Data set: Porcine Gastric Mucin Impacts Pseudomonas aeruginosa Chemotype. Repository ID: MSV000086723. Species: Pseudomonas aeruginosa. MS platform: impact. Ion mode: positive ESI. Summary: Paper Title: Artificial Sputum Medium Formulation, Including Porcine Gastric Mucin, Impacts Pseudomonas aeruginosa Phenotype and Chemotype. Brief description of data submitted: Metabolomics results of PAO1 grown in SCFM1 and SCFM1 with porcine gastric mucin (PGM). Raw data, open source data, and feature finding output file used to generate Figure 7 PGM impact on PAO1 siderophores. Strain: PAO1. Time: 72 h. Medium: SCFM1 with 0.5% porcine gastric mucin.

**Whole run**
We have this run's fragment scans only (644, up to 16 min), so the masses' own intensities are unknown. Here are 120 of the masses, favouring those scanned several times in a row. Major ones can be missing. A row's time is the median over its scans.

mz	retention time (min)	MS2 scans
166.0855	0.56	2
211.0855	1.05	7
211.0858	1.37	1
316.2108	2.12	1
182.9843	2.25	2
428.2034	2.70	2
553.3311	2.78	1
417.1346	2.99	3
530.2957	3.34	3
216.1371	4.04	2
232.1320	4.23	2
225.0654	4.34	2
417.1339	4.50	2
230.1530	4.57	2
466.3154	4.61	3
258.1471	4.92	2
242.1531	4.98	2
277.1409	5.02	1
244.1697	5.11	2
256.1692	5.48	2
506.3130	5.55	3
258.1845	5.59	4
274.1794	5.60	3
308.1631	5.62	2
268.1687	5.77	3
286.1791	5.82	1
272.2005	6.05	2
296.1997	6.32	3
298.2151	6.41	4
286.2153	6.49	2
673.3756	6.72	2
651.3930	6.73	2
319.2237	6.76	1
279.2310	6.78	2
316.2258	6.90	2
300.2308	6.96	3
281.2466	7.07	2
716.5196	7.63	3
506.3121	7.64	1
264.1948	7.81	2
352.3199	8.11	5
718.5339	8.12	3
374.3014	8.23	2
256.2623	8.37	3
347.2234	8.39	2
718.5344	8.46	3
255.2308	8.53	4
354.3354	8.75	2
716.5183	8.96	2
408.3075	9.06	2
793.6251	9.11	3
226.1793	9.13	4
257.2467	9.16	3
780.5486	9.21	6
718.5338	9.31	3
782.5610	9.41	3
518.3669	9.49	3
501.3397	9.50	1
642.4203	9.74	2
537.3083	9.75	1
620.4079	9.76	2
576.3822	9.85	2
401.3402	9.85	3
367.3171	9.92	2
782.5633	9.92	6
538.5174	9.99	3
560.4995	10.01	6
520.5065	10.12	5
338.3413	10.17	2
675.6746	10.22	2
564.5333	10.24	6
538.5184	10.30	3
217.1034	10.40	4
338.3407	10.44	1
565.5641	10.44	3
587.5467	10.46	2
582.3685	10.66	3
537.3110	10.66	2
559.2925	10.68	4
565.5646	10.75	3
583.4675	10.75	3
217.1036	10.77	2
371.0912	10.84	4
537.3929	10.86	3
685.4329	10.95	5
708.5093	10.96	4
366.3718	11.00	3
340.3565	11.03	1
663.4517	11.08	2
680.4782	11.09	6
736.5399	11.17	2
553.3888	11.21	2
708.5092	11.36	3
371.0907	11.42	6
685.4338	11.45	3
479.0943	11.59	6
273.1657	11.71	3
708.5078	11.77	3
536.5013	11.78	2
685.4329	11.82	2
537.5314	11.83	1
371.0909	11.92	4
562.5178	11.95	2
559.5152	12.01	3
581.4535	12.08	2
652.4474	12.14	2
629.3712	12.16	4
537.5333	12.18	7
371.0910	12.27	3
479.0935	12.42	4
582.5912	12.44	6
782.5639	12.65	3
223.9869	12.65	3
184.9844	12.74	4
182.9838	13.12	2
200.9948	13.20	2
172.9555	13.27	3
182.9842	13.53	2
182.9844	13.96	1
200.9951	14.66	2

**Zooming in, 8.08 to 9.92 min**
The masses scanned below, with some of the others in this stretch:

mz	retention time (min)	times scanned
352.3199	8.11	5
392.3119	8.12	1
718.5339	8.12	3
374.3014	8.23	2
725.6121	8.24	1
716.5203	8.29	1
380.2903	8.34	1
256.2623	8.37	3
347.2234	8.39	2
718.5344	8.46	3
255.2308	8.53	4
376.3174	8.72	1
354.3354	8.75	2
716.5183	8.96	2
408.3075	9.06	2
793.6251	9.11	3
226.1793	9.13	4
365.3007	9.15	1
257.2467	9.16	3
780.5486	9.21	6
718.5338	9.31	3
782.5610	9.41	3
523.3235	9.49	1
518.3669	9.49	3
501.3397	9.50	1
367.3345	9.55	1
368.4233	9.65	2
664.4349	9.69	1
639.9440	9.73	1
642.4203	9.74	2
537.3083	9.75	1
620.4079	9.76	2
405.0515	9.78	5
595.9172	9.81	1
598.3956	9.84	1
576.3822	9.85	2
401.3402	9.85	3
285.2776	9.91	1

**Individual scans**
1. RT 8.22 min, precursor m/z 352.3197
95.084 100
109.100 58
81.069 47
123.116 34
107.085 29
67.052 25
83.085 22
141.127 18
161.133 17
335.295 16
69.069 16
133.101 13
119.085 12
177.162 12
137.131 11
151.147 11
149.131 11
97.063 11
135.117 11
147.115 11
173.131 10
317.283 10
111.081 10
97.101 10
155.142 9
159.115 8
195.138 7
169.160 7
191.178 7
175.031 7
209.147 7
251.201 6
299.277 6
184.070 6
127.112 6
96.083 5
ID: Ion C22H42NO2+, likely [M+NH4]+ of C22H38O2; structure open. Confidence 0.87. Class: Fatty Acyls.
Fragment ions:
  69.069 C5H9+
  81.069 C6H9+
  83.085 C6H11+
  95.084 C7H11+
  97.063 C6H9O+
  97.101 C7H13+
  107.085 C8H11+
  109.100 C8H13+
  119.085 C9H11+
  123.116 C9H15+
  127.112 C8H15O+
  133.101 C10H13+
  135.117 C10H15+
  137.131 C10H17+
  141.127 C9H17O+
  149.131 C11H17+
  151.147 C11H19+
  155.142 C10H19O+
  177.162 C13H21+
  191.178 C14H23+
  317.283 C22H37O+ (H2O + NH3 lost)

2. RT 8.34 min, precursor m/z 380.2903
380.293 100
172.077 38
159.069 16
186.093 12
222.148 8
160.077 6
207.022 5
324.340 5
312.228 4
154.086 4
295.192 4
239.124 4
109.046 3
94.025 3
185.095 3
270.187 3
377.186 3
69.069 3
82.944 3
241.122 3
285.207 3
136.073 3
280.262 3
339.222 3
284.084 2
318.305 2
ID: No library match. No confident formula. Precursor loses C5H8 to 312.228. Low-mass fragments fit 154.086 C8H12NO2+, 69.069 C5H9+.

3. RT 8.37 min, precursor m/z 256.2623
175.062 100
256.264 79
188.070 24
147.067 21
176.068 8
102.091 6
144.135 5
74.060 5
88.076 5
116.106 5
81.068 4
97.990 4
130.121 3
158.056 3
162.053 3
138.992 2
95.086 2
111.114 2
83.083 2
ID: The ion is C16H34NO+. A better scan would help confirm this. Much of the strong signal is not assigned to this ion.

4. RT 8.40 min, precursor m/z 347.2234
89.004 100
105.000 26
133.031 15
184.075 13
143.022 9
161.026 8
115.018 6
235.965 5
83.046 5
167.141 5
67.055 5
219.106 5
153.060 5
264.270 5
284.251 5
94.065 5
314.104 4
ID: Ion formula probably C18H35O4S+. Confidence 0.58.
Fragment ions:
  67.055 C5H7+
  89.004 C3H5OS+
  105.000 C3H5O2S+
  133.031 C5H9O2S+
  161.026 C6H9O3S+

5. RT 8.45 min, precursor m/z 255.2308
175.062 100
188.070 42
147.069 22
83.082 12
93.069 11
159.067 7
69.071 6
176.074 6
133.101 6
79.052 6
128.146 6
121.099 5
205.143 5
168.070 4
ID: Ion formula probably C16H31O2+. Much of the strong signal is not assigned to this ion.

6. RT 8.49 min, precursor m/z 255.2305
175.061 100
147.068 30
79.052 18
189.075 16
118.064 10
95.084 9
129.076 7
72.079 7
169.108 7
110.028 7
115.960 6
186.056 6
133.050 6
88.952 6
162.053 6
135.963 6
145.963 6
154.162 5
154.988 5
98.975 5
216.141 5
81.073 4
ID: Ion formula probably C16H31O2+. A better scan would help confirm this. Much of the strong signal is not assigned to this ion.

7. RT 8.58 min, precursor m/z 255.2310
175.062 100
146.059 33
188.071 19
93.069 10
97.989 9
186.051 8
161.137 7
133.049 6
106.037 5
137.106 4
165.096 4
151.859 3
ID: Ion formula probably C16H31O2+. A better scan would help confirm this. Much of the strong signal is not assigned to this ion.

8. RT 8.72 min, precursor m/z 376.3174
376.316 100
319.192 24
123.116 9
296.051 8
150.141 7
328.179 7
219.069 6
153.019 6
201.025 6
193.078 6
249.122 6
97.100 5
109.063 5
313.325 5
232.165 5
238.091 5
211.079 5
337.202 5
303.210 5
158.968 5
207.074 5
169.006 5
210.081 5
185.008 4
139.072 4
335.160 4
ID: Ion formula probably C22H43NNaO2+. This ion alone may not settle the call.

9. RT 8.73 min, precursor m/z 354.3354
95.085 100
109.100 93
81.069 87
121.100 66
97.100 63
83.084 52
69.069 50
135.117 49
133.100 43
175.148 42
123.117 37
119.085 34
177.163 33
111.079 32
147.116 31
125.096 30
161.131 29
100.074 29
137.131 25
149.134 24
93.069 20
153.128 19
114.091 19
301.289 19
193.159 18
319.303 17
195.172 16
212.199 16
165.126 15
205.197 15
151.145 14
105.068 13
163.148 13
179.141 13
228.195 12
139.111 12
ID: Ion C22H44NO2+, likely [M+H]+ of C22H43NO2; structure open. Confidence 0.72.
Fragment ions:
  69.069 C5H9+
  81.069 C6H9+
  93.069 C7H9+
  95.085 C7H11+
  97.100 C7H13+
  109.100 C8H13+
  114.091 C6H12NO+
  119.085 C9H11+
  121.100 C9H13+
  123.117 C9H15+
  125.096 C8H13O+
  133.100 C10H13+
  137.131 C10H17+
  139.111 C9H15O+
  147.116 C11H15+
  161.131 C12H17+
  163.148 C12H19+
  165.126 C11H17O+
  177.163 C13H21+
  179.141 C12H19O+
  212.199 C13H26NO+
  228.195 C13H26NO2+
  301.289 C22H37+ (2 H2O + NH3 lost)

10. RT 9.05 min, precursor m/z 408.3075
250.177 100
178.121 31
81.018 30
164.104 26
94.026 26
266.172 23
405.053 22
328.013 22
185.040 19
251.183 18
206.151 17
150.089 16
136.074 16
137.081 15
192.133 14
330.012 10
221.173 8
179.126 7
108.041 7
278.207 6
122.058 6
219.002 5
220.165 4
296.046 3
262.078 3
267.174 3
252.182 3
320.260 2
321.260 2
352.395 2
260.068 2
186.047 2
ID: Ion C22H43NNaO4+, likely [M+Na]+ of C22H43NO4; structure open. A better scan would help confirm this. Confidence 0.71.
Fragment ions:
  94.026 C3H5NNaO+
  108.041 C4H7NNaO+
  137.081 C5H13O4+
  150.089 C7H13NNaO+
  164.104 C8H15NNaO+
  178.121 C11H16NO+
  206.151 C11H21NNaO+
  221.173 C11H25O4+
  250.177 C13H25NNaO2+
  266.172 C13H25NNaO3+
  278.207 C15H29NNaO2+

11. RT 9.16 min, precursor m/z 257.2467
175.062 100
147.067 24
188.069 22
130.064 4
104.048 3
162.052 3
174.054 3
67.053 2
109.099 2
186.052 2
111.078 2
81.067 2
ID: Ion formula probably C16H33O2+. A better scan would help confirm this. Much of the strong signal is not assigned to this ion.

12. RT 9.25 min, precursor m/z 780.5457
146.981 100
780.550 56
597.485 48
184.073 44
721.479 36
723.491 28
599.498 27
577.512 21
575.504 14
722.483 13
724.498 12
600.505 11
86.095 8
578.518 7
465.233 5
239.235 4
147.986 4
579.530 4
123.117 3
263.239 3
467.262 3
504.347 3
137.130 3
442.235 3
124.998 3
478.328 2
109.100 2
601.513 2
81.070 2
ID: A weak lead: PC 34:2, C42H80NO8P, [M+Na]+. Confidence 0.58.
Fragment ions:
  146.981 C2H5NaO4P+
  239.235 C16H31O+
  465.233 C23H39NaO6P+
  575.504 C40H65NO+•
  577.512 C35H70NaO4+
  723.491 C39H73NaO8P+ (C3H7N lost)
  780.550 precursor

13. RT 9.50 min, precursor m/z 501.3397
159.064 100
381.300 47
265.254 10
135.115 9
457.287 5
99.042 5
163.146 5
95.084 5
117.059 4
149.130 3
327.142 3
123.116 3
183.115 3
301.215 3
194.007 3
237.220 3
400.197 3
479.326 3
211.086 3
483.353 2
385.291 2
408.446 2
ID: Tentatively 2,3-diacetyloxypropyl 9-acetyloxyoctadecanoate, CCCCCCCCCC(CCCCCCCC(=O)OCC(COC(C)=O)OC(C)=O)OC(C)=O or a related isomer (C27H48O8, [M+H]+). Confidence 0.52.
Fragment ions:
  95.084 C7H11+
  135.115 C10H15+
  159.064 C7H11O4+
  381.300 C23H41O4+

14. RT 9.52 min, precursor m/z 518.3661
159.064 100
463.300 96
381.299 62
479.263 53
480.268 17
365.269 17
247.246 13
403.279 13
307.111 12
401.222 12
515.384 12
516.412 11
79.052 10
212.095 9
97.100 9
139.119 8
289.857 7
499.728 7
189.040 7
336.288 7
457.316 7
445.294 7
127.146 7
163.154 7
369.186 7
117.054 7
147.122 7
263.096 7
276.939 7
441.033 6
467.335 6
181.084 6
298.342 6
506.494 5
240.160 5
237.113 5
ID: Comes out with scan 13, and together they fit one molecule, C27H48O8, as [M+H]+ there and [M+NH4]+ here. The ion is then C27H52NO8+.

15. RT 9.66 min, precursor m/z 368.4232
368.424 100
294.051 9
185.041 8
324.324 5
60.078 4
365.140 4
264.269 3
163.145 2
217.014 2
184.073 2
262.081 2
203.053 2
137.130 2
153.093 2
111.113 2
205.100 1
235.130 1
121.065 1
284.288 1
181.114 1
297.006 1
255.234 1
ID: Ion formula probably C25H54N+. A better scan would help confirm this.

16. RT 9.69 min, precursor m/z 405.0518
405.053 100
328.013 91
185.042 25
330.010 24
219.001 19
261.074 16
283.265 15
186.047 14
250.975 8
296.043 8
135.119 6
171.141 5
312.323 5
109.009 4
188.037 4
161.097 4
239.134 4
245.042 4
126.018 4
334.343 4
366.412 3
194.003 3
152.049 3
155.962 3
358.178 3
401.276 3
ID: Ion C24H18ClS2+, likely [M]+ of C24H18ClS2; structure open. Confidence 0.85.
Chance of each structure for C24H18ClS2 [M]+:
  Clc1ccc(Sc2ccc([S+](c3ccccc3)c3ccccc3)cc2)cc1 (in silico) 0.18
  (4-chlorophenyl)-phenyl-(4-phenylsulfanylphenyl)sulfanium, Clc1ccc([S+](c2ccccc2)c2ccc(Sc3ccccc3)cc2)cc1 0.08
  not listed 0.74
Fragment ions:
  185.042 C12H9S+
  219.001 C12H8ClS+
  245.042 C17H9S+
  250.975 C12H8ClS2+
  328.013 C18H13ClS2+•
  405.053 precursor

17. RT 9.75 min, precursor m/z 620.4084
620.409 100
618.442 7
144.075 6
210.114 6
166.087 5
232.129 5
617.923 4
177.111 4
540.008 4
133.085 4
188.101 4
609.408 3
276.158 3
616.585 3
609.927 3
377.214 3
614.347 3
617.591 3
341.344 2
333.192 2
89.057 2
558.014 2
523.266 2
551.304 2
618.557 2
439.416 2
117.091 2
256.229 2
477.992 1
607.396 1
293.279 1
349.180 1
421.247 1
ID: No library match. No confident formula. Low-mass fragments fit 144.075 C5H10N3O2+, 133.085 C6H13O3+, 117.091 C6H13O2+. Commonly read as 133.085 (polyethylene glycol unit), though other structures fit.

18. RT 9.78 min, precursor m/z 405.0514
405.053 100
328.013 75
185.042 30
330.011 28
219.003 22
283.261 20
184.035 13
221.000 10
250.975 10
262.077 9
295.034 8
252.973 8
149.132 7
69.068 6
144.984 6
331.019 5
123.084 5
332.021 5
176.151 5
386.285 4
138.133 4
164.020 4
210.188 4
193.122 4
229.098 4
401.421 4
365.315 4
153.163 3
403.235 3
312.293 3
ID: Ion C24H18ClS2+, likely [M]+ of C24H18ClS2; structure open. Confidence 0.84.
Chance of each structure for C24H18ClS2 [M]+:
  Clc1ccc(Sc2ccc([S+](c3ccccc3)c3ccccc3)cc2)cc1 (in silico) 0.18
  (4-chlorophenyl)-phenyl-(4-phenylsulfanylphenyl)sulfanium, Clc1ccc([S+](c2ccccc2)c2ccc(Sc3ccccc3)cc2)cc1 0.08
  not listed 0.74
Fragment ions:
  185.042 C12H9S+
  219.003 C12H8ClS+
  250.975 C12H8ClS2+
  295.034 C18H12ClS+
  328.013 C18H13ClS2+•
  405.053 precursor

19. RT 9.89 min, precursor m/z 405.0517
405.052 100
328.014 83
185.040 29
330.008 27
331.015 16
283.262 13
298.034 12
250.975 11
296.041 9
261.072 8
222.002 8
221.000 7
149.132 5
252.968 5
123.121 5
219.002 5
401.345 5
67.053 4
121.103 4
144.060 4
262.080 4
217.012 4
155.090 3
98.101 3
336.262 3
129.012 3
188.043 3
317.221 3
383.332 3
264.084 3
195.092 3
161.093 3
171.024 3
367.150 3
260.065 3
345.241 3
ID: Ion C24H18ClS2+, likely [M]+ of C24H18ClS2; structure open. Confidence 0.84.
Chance of each structure for C24H18ClS2 [M]+:
  Clc1ccc(Sc2ccc([S+](c3ccccc3)c3ccccc3)cc2)cc1 (in silico) 0.18
  (4-chlorophenyl)-phenyl-(4-phenylsulfanylphenyl)sulfanium, Clc1ccc([S+](c2ccccc2)c2ccc(Sc3ccccc3)cc2)cc1 0.08
  not listed 0.74
Fragment ions:
  67.053 C5H7+
  185.040 C12H9S+
  217.012 C12H9S2+
  219.002 C12H8ClS+
  261.072 C18H13S+
  296.041 C18H13ClS+•
  328.014 C18H13ClS2+•
  405.052 precursor

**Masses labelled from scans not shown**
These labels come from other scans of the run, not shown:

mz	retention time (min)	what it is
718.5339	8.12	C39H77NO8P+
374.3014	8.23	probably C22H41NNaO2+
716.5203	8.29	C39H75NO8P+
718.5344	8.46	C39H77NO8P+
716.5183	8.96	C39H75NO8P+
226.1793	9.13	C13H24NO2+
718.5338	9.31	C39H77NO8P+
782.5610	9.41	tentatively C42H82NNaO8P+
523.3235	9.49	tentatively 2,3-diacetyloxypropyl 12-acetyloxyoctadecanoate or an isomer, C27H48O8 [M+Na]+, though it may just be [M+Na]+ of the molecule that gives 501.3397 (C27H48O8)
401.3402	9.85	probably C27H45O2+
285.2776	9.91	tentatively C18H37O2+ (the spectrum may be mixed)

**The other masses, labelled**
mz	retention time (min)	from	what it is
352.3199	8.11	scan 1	probably C22H38O2 [M+NH4]+
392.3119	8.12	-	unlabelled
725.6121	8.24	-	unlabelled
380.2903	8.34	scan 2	unlabelled
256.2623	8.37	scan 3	probably C16H34NO+ (the spectrum may be mixed)
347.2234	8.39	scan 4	tentatively C18H35O4S+
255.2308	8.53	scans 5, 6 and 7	tentatively C16H31O2+ (the spectrum may be mixed)
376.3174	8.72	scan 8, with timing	probably [M+Na]+ of the molecule that gives 354.3354 (C22H43NO2)
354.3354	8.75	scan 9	probably C22H43NO2 [M+H]+
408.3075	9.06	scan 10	probably C22H43NO4 [M+Na]+
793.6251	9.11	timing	probably [2M+Na]+ of the molecule that gives 408.3075 (C22H43NO4)
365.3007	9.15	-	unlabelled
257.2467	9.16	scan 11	tentatively C16H33O2+ (the spectrum may be mixed)
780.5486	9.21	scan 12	tentatively PC 34:2, C42H80NO8P [M+Na]+
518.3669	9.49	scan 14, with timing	probably [M+NH4]+ of the molecule that gives 501.3397 (C27H48O8)
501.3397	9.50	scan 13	tentatively 2,3-diacetyloxypropyl 9-acetyloxyoctadecanoate or an isomer, C27H48O8 [M+H]+
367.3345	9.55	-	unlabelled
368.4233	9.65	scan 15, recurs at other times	tentatively C25H54N+ (perhaps background, or a peak's tail)
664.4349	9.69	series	likely a PEG-type polymer or detergent, one of a series with steps of C2H4O
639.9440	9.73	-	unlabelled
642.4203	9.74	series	likely a PEG-type polymer or detergent, one of a series with steps of C2H4O
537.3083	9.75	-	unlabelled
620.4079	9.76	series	likely a PEG-type polymer or detergent, one of a series with steps of C2H4O
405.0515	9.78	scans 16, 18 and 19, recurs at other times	probably C24H18ClS2 [M]+ (perhaps background, or a peak's tail)
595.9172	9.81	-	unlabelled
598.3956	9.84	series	likely a PEG-type polymer or detergent, one of a series with steps of C2H4O
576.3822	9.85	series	likely a PEG-type polymer or detergent, one of a series with steps of C2H4O

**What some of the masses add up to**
- At 8.75 min, 2 masses probably come from one molecule, C22H43NO2: 354.3354 [M+H]+ and 376.3174 [M+Na]+.
- At 9.06 min, 2 masses probably come from one molecule, C22H43NO4: 408.3075 [M+Na]+ and 793.6251 [2M+Na]+.
- At 9.50 min, 2 masses probably come from one molecule, tentatively 2,3-diacetyloxypropyl 9-acetyloxyoctadecanoate or an isomer (C27H48O8): 501.3397 [M+H]+ and 518.3669 [M+NH4]+.